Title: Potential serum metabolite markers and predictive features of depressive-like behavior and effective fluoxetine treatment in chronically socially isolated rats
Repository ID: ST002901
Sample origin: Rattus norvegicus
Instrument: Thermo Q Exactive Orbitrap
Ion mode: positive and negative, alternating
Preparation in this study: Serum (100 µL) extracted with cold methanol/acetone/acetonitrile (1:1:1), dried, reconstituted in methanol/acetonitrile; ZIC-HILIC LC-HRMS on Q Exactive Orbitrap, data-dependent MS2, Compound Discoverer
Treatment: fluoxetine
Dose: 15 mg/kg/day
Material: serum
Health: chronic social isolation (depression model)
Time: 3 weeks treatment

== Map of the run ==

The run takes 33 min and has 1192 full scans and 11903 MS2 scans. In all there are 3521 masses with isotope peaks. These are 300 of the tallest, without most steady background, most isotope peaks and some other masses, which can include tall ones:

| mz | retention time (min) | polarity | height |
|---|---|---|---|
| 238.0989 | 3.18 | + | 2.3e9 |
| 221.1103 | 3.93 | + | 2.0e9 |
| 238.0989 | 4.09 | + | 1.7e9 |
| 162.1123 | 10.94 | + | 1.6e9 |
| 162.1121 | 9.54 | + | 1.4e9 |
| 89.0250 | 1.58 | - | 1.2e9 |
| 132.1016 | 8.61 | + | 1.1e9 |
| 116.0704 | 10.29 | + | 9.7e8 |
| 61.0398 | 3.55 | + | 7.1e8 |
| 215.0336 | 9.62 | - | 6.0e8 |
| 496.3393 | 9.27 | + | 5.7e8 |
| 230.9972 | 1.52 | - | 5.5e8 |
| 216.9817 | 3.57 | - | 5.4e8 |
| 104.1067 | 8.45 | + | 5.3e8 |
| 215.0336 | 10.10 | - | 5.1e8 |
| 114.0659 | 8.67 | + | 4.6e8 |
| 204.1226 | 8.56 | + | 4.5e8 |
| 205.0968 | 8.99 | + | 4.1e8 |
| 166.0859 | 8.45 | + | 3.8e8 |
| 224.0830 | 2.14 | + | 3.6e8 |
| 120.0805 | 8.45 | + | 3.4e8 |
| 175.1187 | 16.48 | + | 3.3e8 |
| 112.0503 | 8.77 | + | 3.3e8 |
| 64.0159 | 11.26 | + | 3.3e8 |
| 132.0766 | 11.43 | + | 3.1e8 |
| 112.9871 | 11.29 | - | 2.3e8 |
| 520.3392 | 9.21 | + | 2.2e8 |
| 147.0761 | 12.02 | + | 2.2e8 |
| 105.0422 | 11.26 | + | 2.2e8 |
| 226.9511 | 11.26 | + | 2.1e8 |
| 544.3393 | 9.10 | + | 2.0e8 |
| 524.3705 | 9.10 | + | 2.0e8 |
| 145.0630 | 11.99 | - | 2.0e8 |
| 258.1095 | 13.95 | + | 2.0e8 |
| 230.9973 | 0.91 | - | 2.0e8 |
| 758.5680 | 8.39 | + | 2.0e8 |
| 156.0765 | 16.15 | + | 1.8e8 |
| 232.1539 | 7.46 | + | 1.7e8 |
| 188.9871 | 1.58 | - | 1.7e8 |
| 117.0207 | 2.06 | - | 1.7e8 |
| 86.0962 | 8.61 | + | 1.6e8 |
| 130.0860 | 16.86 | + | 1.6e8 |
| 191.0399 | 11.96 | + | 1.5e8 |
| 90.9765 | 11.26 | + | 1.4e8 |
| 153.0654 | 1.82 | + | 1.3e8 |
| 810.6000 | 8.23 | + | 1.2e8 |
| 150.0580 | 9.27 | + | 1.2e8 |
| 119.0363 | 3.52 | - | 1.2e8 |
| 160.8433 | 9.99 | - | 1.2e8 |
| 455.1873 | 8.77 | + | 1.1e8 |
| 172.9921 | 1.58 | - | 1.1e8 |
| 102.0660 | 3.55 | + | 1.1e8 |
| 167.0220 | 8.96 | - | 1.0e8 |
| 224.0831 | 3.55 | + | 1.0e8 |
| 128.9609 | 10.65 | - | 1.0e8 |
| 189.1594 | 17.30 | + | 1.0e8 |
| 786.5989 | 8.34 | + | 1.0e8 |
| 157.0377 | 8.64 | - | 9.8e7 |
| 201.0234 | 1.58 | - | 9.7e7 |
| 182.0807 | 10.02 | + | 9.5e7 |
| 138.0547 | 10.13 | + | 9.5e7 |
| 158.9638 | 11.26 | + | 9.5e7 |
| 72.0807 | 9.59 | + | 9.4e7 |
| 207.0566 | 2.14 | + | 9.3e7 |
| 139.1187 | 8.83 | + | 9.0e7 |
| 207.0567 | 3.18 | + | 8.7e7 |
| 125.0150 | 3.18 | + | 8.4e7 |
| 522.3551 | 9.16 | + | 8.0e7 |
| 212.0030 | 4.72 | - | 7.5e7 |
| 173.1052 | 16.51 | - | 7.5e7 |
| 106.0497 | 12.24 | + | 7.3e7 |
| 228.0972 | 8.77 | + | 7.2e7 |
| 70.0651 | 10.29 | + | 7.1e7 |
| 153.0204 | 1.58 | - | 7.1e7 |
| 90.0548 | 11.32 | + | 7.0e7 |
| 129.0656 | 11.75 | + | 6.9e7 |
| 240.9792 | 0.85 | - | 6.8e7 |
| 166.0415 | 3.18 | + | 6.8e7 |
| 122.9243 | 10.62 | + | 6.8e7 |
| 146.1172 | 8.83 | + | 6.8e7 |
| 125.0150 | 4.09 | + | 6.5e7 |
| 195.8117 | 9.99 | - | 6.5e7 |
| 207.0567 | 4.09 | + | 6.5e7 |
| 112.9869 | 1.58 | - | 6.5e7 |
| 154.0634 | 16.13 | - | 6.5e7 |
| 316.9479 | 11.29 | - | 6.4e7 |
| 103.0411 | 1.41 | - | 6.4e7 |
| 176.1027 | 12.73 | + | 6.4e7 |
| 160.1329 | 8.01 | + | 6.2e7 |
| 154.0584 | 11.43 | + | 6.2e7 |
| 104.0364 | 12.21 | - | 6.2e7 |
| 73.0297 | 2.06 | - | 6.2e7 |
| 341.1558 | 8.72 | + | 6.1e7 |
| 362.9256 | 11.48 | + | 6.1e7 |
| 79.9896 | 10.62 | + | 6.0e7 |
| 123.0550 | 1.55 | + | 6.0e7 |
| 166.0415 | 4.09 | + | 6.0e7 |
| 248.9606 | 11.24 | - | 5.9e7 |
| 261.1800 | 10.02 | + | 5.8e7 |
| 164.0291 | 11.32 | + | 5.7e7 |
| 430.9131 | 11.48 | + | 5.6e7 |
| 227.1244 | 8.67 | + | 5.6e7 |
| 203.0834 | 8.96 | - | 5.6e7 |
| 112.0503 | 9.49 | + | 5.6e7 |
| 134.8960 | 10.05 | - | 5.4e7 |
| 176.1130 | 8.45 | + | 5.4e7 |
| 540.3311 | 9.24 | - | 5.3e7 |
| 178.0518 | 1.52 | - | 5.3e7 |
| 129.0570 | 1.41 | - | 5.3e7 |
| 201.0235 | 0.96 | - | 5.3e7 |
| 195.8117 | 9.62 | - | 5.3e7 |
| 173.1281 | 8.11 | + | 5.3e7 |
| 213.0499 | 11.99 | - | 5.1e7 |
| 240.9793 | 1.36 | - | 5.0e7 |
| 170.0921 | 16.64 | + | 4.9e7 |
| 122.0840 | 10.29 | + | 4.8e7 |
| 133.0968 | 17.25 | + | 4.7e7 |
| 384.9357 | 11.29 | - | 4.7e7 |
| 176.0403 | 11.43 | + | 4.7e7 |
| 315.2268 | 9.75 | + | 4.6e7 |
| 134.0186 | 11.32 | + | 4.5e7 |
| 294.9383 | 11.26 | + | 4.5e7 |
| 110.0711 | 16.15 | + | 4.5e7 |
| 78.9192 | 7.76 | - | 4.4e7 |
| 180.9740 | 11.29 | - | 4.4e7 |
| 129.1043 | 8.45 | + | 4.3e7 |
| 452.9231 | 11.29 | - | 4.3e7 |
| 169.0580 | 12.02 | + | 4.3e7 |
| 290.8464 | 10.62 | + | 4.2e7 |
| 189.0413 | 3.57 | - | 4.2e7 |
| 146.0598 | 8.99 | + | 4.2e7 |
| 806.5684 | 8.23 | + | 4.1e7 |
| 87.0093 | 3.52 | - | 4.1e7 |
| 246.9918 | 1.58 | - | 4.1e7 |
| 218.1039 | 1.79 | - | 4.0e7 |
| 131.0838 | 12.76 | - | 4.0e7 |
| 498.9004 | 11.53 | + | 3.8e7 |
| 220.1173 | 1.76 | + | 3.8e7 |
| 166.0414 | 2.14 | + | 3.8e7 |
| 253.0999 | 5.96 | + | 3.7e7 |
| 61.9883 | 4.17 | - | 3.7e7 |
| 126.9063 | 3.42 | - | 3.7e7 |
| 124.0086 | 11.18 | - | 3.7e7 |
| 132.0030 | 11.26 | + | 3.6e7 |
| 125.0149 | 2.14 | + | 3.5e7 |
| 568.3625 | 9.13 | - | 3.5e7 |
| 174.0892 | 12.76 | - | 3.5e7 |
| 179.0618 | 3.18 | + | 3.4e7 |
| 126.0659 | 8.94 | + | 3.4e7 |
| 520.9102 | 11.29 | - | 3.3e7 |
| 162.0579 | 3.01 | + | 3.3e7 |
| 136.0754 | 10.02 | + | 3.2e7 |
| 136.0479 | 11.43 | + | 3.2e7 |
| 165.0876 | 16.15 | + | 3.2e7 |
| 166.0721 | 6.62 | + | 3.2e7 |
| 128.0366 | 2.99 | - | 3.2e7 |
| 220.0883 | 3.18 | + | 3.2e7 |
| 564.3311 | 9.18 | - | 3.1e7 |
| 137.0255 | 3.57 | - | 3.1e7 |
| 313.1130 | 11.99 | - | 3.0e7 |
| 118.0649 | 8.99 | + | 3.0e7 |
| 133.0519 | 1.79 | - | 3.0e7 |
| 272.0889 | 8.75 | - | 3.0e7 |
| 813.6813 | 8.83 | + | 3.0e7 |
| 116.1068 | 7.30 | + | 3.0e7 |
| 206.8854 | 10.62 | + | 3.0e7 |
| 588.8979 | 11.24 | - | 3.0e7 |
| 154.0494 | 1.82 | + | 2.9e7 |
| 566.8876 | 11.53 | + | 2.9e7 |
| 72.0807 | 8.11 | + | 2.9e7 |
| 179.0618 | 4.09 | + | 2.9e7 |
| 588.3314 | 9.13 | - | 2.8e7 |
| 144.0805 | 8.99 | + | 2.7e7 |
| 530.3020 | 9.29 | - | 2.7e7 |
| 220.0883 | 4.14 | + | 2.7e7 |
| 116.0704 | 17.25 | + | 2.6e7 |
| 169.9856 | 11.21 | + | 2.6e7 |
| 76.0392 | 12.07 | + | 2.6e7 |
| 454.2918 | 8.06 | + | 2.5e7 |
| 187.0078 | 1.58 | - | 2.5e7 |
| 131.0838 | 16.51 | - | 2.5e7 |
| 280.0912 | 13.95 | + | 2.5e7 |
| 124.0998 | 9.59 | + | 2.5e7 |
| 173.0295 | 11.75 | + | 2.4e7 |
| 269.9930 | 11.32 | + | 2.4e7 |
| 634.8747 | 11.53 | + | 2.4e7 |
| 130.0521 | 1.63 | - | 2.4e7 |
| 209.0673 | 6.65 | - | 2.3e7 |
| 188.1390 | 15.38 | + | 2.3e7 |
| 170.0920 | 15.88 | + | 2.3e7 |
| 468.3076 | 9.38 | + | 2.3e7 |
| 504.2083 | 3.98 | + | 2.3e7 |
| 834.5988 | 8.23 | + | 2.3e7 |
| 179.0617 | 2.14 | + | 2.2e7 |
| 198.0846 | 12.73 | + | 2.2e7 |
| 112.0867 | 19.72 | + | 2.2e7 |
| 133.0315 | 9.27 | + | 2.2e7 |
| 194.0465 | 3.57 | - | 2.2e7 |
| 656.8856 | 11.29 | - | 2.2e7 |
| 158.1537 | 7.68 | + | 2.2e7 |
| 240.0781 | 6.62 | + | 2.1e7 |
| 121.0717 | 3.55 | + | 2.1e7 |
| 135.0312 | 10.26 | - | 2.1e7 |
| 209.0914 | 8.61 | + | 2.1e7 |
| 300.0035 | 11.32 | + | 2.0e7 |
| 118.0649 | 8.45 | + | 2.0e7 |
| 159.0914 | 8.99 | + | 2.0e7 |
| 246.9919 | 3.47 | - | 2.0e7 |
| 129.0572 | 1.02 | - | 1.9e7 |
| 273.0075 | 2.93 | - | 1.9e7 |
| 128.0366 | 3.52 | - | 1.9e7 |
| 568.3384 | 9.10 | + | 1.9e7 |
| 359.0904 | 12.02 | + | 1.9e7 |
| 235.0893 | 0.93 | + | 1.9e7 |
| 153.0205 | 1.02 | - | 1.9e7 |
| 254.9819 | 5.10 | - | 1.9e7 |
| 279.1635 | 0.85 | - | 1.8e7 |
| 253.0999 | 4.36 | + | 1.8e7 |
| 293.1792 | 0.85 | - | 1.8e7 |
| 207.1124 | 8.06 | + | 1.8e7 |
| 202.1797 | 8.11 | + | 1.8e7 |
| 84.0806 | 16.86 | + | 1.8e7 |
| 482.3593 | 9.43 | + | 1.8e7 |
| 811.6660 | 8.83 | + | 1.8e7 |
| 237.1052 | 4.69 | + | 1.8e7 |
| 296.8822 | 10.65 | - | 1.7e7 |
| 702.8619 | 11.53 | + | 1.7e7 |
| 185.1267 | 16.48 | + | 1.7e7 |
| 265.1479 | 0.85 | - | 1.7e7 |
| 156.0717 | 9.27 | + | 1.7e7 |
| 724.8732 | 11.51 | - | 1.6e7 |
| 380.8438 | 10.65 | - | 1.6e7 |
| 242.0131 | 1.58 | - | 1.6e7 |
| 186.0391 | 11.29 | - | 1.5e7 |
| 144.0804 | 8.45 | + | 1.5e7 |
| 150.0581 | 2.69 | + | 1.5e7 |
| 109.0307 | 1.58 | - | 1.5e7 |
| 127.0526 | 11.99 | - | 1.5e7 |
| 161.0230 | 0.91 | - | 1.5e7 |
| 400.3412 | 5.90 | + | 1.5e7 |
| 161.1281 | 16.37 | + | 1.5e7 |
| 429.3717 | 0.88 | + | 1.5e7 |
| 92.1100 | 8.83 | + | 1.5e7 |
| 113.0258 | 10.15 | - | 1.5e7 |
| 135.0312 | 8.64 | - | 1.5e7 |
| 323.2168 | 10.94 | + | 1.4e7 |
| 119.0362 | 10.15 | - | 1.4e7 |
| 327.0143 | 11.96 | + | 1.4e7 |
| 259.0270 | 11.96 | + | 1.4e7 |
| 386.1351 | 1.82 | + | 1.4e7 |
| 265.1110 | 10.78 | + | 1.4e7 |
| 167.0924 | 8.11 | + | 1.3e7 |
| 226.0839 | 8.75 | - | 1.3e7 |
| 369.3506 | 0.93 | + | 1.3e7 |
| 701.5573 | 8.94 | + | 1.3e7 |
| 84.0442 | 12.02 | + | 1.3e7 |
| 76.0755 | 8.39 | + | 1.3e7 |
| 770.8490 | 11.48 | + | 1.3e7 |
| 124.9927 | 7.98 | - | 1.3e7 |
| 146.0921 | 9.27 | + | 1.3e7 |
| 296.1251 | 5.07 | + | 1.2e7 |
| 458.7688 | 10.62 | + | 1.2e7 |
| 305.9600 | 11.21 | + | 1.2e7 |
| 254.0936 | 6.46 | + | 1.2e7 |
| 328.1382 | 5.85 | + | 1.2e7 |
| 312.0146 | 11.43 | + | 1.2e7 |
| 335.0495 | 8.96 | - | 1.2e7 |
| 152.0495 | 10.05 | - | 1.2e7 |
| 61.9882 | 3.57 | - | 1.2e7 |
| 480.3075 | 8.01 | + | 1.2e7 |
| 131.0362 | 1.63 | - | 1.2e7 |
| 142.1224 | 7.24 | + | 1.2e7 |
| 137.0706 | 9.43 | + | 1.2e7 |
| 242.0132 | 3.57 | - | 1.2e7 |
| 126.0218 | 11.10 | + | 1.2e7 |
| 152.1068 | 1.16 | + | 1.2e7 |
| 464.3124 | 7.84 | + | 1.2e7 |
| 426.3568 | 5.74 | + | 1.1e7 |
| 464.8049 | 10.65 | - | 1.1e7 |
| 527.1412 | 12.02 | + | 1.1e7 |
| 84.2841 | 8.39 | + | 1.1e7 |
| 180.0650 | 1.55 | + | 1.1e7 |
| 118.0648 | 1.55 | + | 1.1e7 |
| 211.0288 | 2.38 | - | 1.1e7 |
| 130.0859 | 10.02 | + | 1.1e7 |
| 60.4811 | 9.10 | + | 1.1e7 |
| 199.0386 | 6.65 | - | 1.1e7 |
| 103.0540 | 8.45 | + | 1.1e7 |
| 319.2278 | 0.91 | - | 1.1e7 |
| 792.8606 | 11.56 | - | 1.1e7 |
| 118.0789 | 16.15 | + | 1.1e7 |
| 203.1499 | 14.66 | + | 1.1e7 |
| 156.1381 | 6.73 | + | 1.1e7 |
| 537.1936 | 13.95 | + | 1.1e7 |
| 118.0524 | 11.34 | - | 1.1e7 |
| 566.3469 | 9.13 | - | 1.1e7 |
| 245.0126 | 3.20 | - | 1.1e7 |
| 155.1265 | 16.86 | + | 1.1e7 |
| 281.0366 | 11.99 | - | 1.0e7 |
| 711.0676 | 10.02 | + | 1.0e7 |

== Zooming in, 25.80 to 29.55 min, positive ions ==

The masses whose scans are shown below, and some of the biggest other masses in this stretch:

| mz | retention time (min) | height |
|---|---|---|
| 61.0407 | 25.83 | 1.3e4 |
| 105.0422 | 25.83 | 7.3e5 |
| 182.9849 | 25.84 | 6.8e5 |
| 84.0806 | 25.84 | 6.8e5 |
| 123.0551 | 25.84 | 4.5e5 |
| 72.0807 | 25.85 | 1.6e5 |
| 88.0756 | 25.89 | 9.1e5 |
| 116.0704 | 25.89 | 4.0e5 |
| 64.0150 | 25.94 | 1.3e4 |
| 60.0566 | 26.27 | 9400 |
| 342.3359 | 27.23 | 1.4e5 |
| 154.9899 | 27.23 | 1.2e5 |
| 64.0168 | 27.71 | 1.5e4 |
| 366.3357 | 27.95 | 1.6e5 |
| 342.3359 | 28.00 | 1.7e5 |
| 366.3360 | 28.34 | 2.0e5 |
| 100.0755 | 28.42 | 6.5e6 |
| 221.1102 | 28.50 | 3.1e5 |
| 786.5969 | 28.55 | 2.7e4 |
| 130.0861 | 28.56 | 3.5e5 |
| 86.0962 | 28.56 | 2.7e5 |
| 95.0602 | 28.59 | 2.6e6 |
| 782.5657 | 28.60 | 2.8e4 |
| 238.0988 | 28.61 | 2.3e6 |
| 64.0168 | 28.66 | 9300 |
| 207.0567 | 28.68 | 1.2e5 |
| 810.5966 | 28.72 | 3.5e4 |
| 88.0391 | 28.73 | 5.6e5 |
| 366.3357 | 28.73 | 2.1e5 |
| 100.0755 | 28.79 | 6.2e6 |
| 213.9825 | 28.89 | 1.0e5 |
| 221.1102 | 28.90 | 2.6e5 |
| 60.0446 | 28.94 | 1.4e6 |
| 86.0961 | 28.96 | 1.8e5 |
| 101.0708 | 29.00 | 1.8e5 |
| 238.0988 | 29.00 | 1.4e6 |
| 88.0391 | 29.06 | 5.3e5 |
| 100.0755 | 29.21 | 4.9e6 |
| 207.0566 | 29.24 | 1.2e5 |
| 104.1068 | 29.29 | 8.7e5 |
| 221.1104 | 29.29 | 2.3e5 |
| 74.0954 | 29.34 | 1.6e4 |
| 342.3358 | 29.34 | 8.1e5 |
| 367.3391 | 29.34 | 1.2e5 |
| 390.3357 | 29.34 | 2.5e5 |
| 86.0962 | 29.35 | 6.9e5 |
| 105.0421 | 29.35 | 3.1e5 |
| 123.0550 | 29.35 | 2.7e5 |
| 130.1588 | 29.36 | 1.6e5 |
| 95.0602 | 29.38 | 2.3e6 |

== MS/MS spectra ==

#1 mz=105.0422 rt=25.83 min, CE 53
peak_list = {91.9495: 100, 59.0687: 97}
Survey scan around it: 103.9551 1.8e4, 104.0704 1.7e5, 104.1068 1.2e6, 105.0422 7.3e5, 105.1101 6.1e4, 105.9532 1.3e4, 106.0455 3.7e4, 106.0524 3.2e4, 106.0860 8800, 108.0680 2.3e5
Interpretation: Ion formula C4H6N2Na+; adduct and structure open. Another ion of the same compound would help confirm this.

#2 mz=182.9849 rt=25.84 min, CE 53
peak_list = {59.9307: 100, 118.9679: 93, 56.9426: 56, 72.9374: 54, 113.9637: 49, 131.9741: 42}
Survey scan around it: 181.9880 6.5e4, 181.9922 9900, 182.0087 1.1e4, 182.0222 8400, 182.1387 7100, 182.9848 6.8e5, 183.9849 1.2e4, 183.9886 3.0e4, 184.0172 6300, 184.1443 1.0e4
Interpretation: Likely inorganic or metal-containing ion.

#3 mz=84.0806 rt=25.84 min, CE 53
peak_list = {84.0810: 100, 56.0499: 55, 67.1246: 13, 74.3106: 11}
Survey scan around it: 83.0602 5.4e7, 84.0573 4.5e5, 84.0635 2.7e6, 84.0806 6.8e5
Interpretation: Ion formula C5H10N+; adduct and structure open. A better scan would help confirm this. The spectrum may be mixed.
Annotated peaks: 56.0499: C3H6N+ (loss of C2H4) | 84.0810: C5H10N+ (precursor)
Possible structures for C5H11NO [M+H-H2O]+ (probability): N-Butylformamide, CCCCNC=O, p=16% | Diethylformamide, CCN(C=O)CC, p=3% | something else, p=81%

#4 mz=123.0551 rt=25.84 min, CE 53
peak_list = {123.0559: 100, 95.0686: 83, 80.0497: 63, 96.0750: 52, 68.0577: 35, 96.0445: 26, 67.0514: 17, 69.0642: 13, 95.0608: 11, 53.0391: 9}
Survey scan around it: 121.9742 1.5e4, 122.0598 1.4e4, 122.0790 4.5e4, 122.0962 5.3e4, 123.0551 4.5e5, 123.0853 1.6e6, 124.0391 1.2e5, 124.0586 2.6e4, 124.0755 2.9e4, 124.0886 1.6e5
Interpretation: Ion formula C6H7N2O+; adduct and structure open. The spectrum may be mixed.

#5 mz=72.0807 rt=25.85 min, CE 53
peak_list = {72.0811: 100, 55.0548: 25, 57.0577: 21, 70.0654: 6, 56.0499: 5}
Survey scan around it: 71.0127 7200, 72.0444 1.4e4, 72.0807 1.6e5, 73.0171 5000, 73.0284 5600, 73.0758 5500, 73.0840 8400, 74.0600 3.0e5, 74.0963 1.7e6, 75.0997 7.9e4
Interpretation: Ion formula C4H10N+; adduct and structure open.
Annotated peaks: 55.0548: C4H7+ (loss of NH3) | 56.0499: C3H6N+ (loss of CH4) | 72.0811: C4H10N+ (precursor)

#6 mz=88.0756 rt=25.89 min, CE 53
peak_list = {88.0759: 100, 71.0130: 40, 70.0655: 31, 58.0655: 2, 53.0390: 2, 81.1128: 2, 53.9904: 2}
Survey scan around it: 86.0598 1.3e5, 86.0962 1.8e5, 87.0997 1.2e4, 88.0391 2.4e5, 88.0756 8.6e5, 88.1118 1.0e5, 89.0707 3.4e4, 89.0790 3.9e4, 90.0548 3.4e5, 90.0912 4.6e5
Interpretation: Ion C4H10NO+, likely [M+H]+ of C4H9NO; structure open.

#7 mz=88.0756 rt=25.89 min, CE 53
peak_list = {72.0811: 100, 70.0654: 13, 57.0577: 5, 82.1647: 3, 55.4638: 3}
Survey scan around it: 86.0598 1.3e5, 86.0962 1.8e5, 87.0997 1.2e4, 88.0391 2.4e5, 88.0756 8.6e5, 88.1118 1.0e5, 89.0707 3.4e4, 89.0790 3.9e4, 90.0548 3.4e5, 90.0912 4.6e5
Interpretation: Ion C4H10NO+, likely [M+H]+ of C4H9NO; structure open.

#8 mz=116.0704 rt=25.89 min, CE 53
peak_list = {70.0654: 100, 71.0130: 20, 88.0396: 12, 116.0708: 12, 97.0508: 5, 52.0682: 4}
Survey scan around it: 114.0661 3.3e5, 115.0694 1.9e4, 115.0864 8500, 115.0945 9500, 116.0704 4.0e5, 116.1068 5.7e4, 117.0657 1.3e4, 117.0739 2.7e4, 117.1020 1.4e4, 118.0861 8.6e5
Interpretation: Tentatively Proline, O=C(O)C1CCCN1 (C5H9NO2, [M+H]+). Class: Carboxylic acids and derivatives.
Annotated peaks: 70.0654: C4H8N+ (loss of CH2O2) | 71.0130: C3H3O2+ (loss of C2H7N) | 88.0396: C3H6NO2+ (loss of C2H4) | 116.0708: C5H10NO2+ (precursor)
Possible structures for C5H9NO2 [M+H]+ (probability): Proline, O=C(O)C1CCCN1, p=59% | something else, p=41%

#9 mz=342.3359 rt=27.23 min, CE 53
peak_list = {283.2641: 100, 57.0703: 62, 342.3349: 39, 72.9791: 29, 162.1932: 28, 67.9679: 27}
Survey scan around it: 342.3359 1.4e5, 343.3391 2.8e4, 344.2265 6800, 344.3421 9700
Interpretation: Ion formula C21H44NO2+; adduct and structure open.
Annotated peaks: 57.0703: C4H9+ | 283.2641: C18H35O2+ (loss of C3H9N) | 342.3349: C21H44NO2+ (precursor)
Possible structures for C21H44NO2 [M]+ (probability): hexadecanoylcholine, CCCCCCCCCCCCCCCC(=O)OCC[N+](C)(C)C, p=28% | something else, p=72%

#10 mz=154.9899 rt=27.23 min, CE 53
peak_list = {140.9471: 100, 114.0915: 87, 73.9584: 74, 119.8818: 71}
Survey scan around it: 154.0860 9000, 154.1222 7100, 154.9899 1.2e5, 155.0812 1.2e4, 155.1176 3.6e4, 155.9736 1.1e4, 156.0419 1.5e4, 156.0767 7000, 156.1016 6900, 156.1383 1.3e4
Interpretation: Likely inorganic or metal-containing ion.

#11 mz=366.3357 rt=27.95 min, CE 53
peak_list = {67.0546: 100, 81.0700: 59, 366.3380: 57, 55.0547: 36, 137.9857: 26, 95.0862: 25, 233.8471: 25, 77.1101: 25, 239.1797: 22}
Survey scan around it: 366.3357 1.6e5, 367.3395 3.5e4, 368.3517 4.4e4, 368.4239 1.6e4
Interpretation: Ion formula C23H44NO2+; adduct and structure open.
Annotated peaks: 55.0547: C4H7+ | 67.0546: C5H7+ | 81.0700: C6H9+ | 95.0862: C7H11+ | 366.3380: C23H44NO2+ (precursor)

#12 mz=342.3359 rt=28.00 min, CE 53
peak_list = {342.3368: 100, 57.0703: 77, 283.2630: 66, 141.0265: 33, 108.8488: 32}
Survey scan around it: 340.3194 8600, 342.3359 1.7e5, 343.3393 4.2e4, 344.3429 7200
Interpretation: Ion formula C21H44NO2+; adduct and structure open.
Annotated peaks: 57.0703: C4H9+ | 283.2630: C18H35O2+ (loss of C3H9N) | 342.3368: C21H44NO2+ (precursor)

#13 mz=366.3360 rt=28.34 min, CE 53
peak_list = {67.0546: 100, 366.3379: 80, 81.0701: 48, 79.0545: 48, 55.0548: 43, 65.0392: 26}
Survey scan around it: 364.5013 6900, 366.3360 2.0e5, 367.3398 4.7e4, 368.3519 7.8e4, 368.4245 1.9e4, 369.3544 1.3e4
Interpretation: Ion formula C23H44NO2+; adduct and structure open.
Annotated peaks: 55.0548: C4H7+ | 65.0392: C5H5+ | 67.0546: C5H7+ | 79.0545: C6H7+ | 81.0701: C6H9+ | 366.3379: C23H44NO2+ (precursor)

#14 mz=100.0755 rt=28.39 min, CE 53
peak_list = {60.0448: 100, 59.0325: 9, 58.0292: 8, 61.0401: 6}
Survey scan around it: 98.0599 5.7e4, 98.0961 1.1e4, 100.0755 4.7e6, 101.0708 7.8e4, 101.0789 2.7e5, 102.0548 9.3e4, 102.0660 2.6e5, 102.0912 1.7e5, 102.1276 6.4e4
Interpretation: Ion formula C5H10NO+; adduct and structure open.
Annotated peaks: 58.0292: C2H4NO+ (loss of C3H6) | 60.0448: C2H6NO+ (loss of C3H4)

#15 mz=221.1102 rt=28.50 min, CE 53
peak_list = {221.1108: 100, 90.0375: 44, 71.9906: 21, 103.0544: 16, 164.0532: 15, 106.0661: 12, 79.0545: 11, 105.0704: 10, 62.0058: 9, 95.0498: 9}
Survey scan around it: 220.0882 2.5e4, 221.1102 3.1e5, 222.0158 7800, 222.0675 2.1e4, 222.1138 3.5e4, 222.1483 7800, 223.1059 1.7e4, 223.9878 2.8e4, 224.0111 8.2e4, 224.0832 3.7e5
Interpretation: [M+H]+ of C12H16N2S: Xylazine, Cc1cccc(C)c1NC1=NCCCS1, or an isomer much like it. Class: Benzene and substituted derivatives.
Annotated peaks: 62.0058: CH4NS+ | 71.9906: C2H2NS+ | 79.0545: C6H7+ | 90.0375: C3H8NS+ | 103.0544: C8H7+ | 105.0704: C8H9+ | 106.0661: C7H8N+ | 164.0532: C9H10NS+ (loss of C3H7N) | 221.1108: C12H17N2S+ (precursor)
Possible structures for C12H16N2S [M+H]+ (probability): Xylazine, Cc1cccc(C)c1NC1=NCCCS1, p=48% | something else, p=52%

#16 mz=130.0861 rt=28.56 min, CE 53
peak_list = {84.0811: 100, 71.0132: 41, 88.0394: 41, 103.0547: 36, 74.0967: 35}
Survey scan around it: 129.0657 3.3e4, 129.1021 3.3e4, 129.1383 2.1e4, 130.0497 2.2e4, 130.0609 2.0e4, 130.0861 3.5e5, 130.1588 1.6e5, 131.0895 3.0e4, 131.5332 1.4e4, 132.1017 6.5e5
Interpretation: Ion formula C6H12NO2+; adduct and structure open. Class: Carboxylic acids and derivatives.
Annotated peaks: 71.0132: C3H3O2+ (loss of C3H9N) | 74.0967: C4H12N+ (loss of C2O2) | 84.0811: C5H10N+ (loss of CH2O2) | 88.0394: C3H6NO2+ (loss of C3H6)
Possible structures for C6H11NO2 [M+H]+ (probability): Coronamic acid, CCC1CC1(N)C(=O)O, p=7% | Pipecolic acid, O=C(O)C1CCCCN1, p=4% | cycloleucine, NC1(C(=O)O)CCCC1, p=3% | something else, p=86%

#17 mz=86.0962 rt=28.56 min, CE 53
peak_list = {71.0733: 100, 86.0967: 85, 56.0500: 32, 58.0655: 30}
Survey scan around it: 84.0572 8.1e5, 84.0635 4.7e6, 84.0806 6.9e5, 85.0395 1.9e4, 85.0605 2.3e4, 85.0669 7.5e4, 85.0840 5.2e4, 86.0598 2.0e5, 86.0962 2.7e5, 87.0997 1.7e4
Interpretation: Ion formula C5H12N+; adduct and structure open. Class: Organonitrogen compounds.
Annotated peaks: 56.0500: C3H6N+ (loss of C2H6) | 58.0655: C3H8N+ (loss of C2H4) | 86.0967: C5H12N+ (precursor)

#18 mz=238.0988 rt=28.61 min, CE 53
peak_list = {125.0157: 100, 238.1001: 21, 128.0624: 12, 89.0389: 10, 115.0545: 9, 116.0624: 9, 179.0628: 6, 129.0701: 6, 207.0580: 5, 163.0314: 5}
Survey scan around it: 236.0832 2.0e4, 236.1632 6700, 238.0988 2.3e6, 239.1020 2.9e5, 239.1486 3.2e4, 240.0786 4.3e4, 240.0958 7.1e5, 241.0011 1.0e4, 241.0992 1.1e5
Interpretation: Neutral formula C13H16ClNO ([M+H]+); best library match Ketamine, SMILES CNC1(c2ccccc2Cl)CCCCC1=O. Compound class: Benzenoids / Benzene and substituted derivatives.
Annotated peaks: 89.0389: C7H5+ | 115.0545: C9H7+ | 125.0157: C7H6Cl+ chlorobenzyl | 128.0624: C10H8+• | 129.0701: C10H9+ | 163.0314: C10H8Cl+ (loss of C3H9NO) | 238.1001: C13H17ClNO+ (precursor)

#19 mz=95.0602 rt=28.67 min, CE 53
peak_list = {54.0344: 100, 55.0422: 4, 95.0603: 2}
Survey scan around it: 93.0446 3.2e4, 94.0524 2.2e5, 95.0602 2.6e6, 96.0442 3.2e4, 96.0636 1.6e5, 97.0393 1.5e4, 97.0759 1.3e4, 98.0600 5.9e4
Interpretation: Ion formula C5H7N2+; adduct and structure open.
Annotated peaks: 54.0344: C3H4N+ (loss of C2H3N) | 95.0603: C5H7N2+ (precursor)

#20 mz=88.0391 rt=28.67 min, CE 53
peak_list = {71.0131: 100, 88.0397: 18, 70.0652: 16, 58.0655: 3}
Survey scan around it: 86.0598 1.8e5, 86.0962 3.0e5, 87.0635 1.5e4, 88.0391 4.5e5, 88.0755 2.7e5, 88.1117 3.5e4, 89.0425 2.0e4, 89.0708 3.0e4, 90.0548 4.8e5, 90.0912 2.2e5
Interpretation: Ion formula C3H6NO2+; adduct and structure open.
Annotated peaks: 71.0131: C3H3O2+ (loss of NH3) | 88.0397: C3H6NO2+ (precursor)

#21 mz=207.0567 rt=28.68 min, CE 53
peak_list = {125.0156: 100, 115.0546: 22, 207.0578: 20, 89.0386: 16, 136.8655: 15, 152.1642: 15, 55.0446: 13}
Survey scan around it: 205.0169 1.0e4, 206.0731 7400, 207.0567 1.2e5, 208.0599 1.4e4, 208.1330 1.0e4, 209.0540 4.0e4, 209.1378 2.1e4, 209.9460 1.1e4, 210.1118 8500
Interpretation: Tentative composition C12H12ClO+.
Annotated peaks: 89.0386: C7H5+ | 115.0546: C9H7+ (loss of C3H5ClO) | 125.0156: C7H6Cl+ (loss of C5H6O) | 207.0578: C12H12ClO+ (precursor)

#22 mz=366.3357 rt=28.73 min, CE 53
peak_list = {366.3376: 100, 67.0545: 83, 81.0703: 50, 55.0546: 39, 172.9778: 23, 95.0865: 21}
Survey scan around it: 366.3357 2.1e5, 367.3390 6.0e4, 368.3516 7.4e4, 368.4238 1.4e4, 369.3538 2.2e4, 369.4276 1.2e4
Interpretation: Ion formula C23H44NO2+; adduct and structure open.
Annotated peaks: 55.0546: C4H7+ | 67.0545: C5H7+ | 81.0703: C6H9+ | 95.0865: C7H11+ | 366.3376: C23H44NO2+ (precursor)

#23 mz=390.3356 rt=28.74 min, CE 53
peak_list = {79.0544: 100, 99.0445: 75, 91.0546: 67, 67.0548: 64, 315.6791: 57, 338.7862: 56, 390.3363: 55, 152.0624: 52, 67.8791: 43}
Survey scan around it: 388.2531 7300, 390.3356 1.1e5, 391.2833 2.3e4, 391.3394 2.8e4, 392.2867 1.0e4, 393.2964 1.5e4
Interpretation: Ion formula C25H44NO2+; adduct and structure open.
Annotated peaks: 67.0548: C5H7+ | 79.0544: C6H7+ | 91.0546: C7H7+ | 99.0445: C5H7O2+ | 390.3363: C25H44NO2+ (precursor)

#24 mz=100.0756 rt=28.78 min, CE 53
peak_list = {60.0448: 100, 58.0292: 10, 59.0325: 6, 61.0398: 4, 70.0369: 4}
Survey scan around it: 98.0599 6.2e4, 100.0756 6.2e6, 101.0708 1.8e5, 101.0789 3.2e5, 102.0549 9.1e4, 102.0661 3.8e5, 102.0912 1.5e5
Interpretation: Ion formula C5H10NO+; adduct and structure open.
Annotated peaks: 58.0292: C2H4NO+ (loss of C3H6) | 60.0448: C2H6NO+ (loss of C3H4)

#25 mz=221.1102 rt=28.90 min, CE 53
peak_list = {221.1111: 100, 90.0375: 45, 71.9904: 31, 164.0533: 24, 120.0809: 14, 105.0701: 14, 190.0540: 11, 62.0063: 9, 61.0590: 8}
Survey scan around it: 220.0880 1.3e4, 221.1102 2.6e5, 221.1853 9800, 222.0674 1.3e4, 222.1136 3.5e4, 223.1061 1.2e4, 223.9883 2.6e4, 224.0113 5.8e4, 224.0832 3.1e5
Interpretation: C12H16N2S, [M+H]+: Xylazine or an isomer (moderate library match). Cc1cccc(C)c1NC1=NCCCS1. Class: Benzenoids / Benzene and substituted derivatives.
Annotated peaks: 62.0063: CH4NS+ | 71.9904: C2H2NS+ | 90.0375: C3H8NS+ | 105.0701: C8H9+ | 120.0809: C8H10N+ | 164.0533: C9H10NS+ (loss of C3H7N) | 221.1111: C12H17N2S+ (precursor)

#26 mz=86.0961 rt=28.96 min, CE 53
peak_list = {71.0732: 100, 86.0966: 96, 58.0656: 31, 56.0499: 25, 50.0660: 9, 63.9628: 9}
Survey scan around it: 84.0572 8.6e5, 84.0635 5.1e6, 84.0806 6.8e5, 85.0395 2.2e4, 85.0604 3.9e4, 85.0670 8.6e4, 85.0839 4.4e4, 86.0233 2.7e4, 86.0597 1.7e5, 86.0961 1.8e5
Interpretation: Ion formula C5H12N+; adduct and structure open. Class: Organonitrogen compounds.
Annotated peaks: 56.0499: C3H6N+ (loss of C2H6) | 58.0656: C3H8N+ (loss of C2H4) | 86.0966: C5H12N+ (precursor)

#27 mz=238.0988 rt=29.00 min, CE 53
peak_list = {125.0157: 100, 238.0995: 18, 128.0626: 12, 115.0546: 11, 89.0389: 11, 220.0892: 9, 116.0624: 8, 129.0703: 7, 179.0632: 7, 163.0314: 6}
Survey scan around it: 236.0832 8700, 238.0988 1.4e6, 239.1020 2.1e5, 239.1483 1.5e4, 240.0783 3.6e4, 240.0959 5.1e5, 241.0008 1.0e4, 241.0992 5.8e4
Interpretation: Putatively Ketamine (C13H16ClNO, [M+H]+): CNC1(c2ccccc2Cl)CCCCC1=O. Belongs to Benzene and substituted derivatives.
Annotated peaks: 89.0389: C7H5+ | 115.0546: C9H7+ | 125.0157: C7H6Cl+ chlorobenzyl | 128.0626: C10H8+• | 129.0703: C10H9+ | 163.0314: C10H8Cl+ (loss of C3H9NO) | 238.0995: C13H17ClNO+ (precursor)

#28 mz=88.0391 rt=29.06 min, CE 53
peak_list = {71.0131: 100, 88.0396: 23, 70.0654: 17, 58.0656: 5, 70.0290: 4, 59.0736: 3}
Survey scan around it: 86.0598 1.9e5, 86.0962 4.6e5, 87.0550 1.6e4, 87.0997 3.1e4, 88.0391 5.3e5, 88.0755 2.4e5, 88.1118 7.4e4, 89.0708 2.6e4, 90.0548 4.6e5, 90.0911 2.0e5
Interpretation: Ion formula C3H6NO2+; adduct and structure open.
Annotated peaks: 71.0131: C3H3O2+ (loss of NH3) | 88.0396: C3H6NO2+ (precursor)

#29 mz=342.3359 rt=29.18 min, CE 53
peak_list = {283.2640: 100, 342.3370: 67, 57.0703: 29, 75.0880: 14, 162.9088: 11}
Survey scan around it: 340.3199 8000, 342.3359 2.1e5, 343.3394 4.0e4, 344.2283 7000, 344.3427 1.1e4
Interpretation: Ion formula C21H44NO2+; adduct and structure open.
Annotated peaks: 57.0703: C4H9+ | 283.2640: C18H35O2+ (loss of C3H9N) | 342.3370: C21H44NO2+ (precursor)

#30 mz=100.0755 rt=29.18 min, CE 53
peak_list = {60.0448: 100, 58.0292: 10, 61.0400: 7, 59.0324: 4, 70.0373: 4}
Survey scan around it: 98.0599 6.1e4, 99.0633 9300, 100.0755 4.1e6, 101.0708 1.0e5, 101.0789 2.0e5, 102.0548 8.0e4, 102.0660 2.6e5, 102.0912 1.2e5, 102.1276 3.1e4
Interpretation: Ion formula C5H10NO+; adduct and structure open.
Annotated peaks: 58.0292: C2H4NO+ (loss of C3H6) | 60.0448: C2H6NO+ (loss of C3H4)

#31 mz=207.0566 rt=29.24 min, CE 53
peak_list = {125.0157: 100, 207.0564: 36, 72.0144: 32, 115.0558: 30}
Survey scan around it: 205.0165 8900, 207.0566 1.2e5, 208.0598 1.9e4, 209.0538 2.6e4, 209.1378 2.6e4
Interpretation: Ion formula C12H12ClO+; adduct and structure open. Another ion of the same compound would help confirm this.
Annotated peaks: 125.0157: C7H6Cl+ (loss of C5H6O) | 207.0564: C12H12ClO+ (precursor)

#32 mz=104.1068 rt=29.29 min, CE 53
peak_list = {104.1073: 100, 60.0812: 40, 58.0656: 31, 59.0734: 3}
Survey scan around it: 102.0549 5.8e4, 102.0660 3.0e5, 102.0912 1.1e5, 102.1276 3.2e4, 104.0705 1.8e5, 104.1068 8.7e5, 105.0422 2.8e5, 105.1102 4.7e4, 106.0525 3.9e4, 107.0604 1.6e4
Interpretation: [M]+ of C5H14NO: Choline, C[N+](C)(C)CCO. Class: Organonitrogen compounds.
Annotated peaks: 58.0656: C3H8N+ dimethyliminium | 60.0812: C3H10N+ protonated trimethylamine | 104.1073: C5H14NO+ (precursor)
Possible structures for C5H14NO [M]+ (probability): Choline, C[N+](C)(C)CCO, p=92% | something else, p=8%

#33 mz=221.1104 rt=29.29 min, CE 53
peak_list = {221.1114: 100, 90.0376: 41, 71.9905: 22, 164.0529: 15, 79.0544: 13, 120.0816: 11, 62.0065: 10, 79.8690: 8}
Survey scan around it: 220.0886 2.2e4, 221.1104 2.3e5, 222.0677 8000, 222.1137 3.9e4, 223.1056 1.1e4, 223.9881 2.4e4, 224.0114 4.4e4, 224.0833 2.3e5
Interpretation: [M+H]+ of C12H16N2S: Xylazine, Cc1cccc(C)c1NC1=NCCCS1, or an isomer much like it. Class: Benzene and substituted derivatives.
Annotated peaks: 62.0065: CH4NS+ | 71.9905: C2H2NS+ | 79.0544: C6H7+ | 90.0376: C3H8NS+ | 120.0816: C8H10N+ | 164.0529: C9H10NS+ (loss of C3H7N) | 221.1114: C12H17N2S+ (precursor)
Possible structures for C12H16N2S [M+H]+ (probability): Xylazine, Cc1cccc(C)c1NC1=NCCCS1, p=47% | something else, p=53%

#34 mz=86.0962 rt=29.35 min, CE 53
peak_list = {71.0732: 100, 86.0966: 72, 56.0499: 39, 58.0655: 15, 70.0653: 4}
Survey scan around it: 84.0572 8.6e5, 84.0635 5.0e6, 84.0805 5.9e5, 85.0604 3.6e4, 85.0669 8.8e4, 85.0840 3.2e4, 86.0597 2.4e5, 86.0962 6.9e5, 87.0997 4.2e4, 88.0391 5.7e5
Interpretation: Ion formula C5H12N+; adduct and structure open. Class: Organonitrogen compounds.
Annotated peaks: 56.0499: C3H6N+ (loss of C2H6) | 58.0655: C3H8N+ (loss of C2H4) | 70.0653: C4H8N+ (loss of CH4) | 86.0966: C5H12N+ (precursor)

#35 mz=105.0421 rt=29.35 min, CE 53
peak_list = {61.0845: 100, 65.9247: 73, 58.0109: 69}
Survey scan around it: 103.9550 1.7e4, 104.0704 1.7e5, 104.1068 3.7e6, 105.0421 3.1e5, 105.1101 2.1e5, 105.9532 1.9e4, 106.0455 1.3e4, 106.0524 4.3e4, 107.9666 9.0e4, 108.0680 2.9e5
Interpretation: Ion formula C4H6N2Na+; adduct and structure open. Another ion of the same compound would help confirm this.

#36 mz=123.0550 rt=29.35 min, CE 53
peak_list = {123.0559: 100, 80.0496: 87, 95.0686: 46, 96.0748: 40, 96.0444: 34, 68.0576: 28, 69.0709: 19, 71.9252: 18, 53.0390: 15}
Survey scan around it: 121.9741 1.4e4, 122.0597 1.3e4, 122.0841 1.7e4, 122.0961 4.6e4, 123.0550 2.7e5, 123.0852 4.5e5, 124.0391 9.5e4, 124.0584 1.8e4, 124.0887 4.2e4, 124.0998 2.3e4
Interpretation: [M+H]+ of C6H6N2O: Nicotinamide, NC(=O)c1cccnc1. The spectrum may be mixed.

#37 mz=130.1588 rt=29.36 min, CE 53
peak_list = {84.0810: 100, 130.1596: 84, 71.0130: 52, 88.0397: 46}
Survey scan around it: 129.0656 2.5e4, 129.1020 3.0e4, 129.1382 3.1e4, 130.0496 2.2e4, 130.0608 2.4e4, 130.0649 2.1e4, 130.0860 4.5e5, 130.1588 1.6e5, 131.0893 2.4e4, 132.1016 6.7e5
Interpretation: Tentative composition C8H20N+. Some main peaks are unassigned, so the spectrum may be mixed. The spectrum may be mixed.

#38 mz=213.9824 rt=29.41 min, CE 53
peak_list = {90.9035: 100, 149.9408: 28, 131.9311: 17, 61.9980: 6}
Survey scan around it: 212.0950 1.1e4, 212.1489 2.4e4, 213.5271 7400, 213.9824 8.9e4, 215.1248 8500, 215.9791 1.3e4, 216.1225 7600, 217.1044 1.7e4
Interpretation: Likely inorganic or metal-containing ion. A better scan would help confirm this.

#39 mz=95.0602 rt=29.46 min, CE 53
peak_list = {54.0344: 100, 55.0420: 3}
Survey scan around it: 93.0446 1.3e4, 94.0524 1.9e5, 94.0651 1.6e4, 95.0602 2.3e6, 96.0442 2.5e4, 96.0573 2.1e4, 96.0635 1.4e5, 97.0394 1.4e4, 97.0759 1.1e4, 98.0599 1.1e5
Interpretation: Ion formula C5H7N2+; adduct and structure open.
Annotated peaks: 54.0344: C3H4N+ (loss of C2H3N)

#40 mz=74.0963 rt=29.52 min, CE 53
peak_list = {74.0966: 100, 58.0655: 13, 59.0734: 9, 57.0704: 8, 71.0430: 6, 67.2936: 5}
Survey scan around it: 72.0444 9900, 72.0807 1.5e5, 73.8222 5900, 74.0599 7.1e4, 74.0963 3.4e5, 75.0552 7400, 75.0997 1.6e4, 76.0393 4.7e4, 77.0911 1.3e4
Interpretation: Ion C4H12N+, likely [M+H]+ of C4H11N; structure open. Class: Organonitrogen compounds.
Annotated peaks: 57.0704: C4H9+ (loss of NH3) | 58.0655: C3H8N+ (loss of CH4) | 74.0966: C4H12N+ (precursor)

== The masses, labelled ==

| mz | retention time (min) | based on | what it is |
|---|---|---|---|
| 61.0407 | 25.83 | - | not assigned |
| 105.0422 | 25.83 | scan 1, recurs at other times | probably C4H6N2Na+ (perhaps background, or a peak's tail) |
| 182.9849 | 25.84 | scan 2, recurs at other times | probably an inorganic or metal-containing ion (perhaps background, or a peak's tail) |
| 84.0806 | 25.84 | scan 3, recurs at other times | probably C5H10N+ (the spectrum may be mixed) (perhaps background, or a peak's tail) |
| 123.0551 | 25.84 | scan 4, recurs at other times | probably C6H7N2O+ (the spectrum may be mixed) (perhaps background, or a peak's tail) |
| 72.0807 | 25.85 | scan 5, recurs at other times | C4H10N+ (perhaps background, or a peak's tail) |
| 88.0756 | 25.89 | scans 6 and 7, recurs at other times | probably C4H9NO [M+H]+ (perhaps background, or a peak's tail) |
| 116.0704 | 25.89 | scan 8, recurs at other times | tentatively Proline, C5H9NO2 [M+H]+ (perhaps background, or a peak's tail) |
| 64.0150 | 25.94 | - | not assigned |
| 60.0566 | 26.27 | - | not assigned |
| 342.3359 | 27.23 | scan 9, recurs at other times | C21H44NO2+ (perhaps background, or a peak's tail) |
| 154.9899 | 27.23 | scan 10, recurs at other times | probably an inorganic or metal-containing ion (perhaps background, or a peak's tail) |
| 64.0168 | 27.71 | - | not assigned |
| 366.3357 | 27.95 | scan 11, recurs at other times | C23H44NO2+ (perhaps background, or a peak's tail) |
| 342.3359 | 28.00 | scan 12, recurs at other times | C21H44NO2+ (perhaps background, or a peak's tail) |
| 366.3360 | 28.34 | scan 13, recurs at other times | C23H44NO2+ (perhaps background, or a peak's tail) |
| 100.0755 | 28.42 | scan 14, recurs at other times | C5H10NO+ (perhaps background, or a peak's tail) |
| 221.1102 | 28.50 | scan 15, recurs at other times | Xylazine or an isomer, C12H16N2S [M+H]+ (perhaps background, or a peak's tail) |
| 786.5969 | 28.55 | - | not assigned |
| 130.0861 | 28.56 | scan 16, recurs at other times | C6H12NO2+ (perhaps background, or a peak's tail) |
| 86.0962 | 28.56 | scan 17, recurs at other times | C5H12N+ (perhaps background, or a peak's tail) |
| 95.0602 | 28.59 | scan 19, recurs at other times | C5H7N2+ (perhaps background, or a peak's tail) |
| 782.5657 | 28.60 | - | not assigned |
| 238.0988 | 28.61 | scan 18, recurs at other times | putatively Ketamine, C13H16ClNO [M+H]+ (perhaps background, or a peak's tail) |
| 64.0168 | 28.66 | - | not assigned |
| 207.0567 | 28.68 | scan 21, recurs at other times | tentatively C12H12ClO+ (perhaps background, or a peak's tail) |
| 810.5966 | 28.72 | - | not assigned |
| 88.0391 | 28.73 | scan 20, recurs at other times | C3H6NO2+ (perhaps background, or a peak's tail) |
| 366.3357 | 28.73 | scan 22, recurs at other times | C23H44NO2+ (perhaps background, or a peak's tail) |
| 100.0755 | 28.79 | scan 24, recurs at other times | C5H10NO+ (perhaps background, or a peak's tail) |
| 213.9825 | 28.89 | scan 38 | probably an inorganic or metal-containing ion |
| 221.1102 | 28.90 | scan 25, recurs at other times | tentatively Xylazine or an isomer, C12H16N2S [M+H]+ (perhaps background, or a peak's tail) |
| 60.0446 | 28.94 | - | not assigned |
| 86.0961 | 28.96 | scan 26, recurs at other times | C5H12N+ (perhaps background, or a peak's tail) |
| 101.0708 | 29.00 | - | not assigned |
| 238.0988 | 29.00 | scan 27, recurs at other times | putatively Ketamine, C13H16ClNO [M+H]+ (perhaps background, or a peak's tail) |
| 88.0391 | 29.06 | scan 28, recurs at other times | C3H6NO2+ (perhaps background, or a peak's tail) |
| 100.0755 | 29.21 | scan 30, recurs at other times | C5H10NO+ (perhaps background, or a peak's tail) |
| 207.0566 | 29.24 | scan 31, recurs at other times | probably C12H12ClO+ (perhaps background, or a peak's tail) |
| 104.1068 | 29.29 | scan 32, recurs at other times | Choline, C5H14NO [M]+ (perhaps background, or a peak's tail) |
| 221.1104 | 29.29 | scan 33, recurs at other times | Xylazine or an isomer, C12H16N2S [M+H]+ (perhaps background, or a peak's tail) |
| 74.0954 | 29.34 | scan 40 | probably C4H11N [M+H]+ |
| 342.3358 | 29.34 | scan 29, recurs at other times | C21H44NO2+ (perhaps background, or a peak's tail) |
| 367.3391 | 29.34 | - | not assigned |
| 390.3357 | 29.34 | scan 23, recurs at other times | C25H44NO2+ (perhaps background, or a peak's tail) |
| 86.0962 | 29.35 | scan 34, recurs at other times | C5H12N+ (perhaps background, or a peak's tail) |
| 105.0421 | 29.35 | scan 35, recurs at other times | probably C4H6N2Na+ (perhaps background, or a peak's tail) |
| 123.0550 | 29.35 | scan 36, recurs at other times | likely Nicotinamide, C6H6N2O [M+H]+ (the spectrum may be mixed) (perhaps background, or a peak's tail) |
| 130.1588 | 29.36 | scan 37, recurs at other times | tentatively C8H20N+ (the spectrum may be mixed) (perhaps background, or a peak's tail) |
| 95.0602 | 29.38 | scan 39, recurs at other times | C5H7N2+ (perhaps background, or a peak's tail) |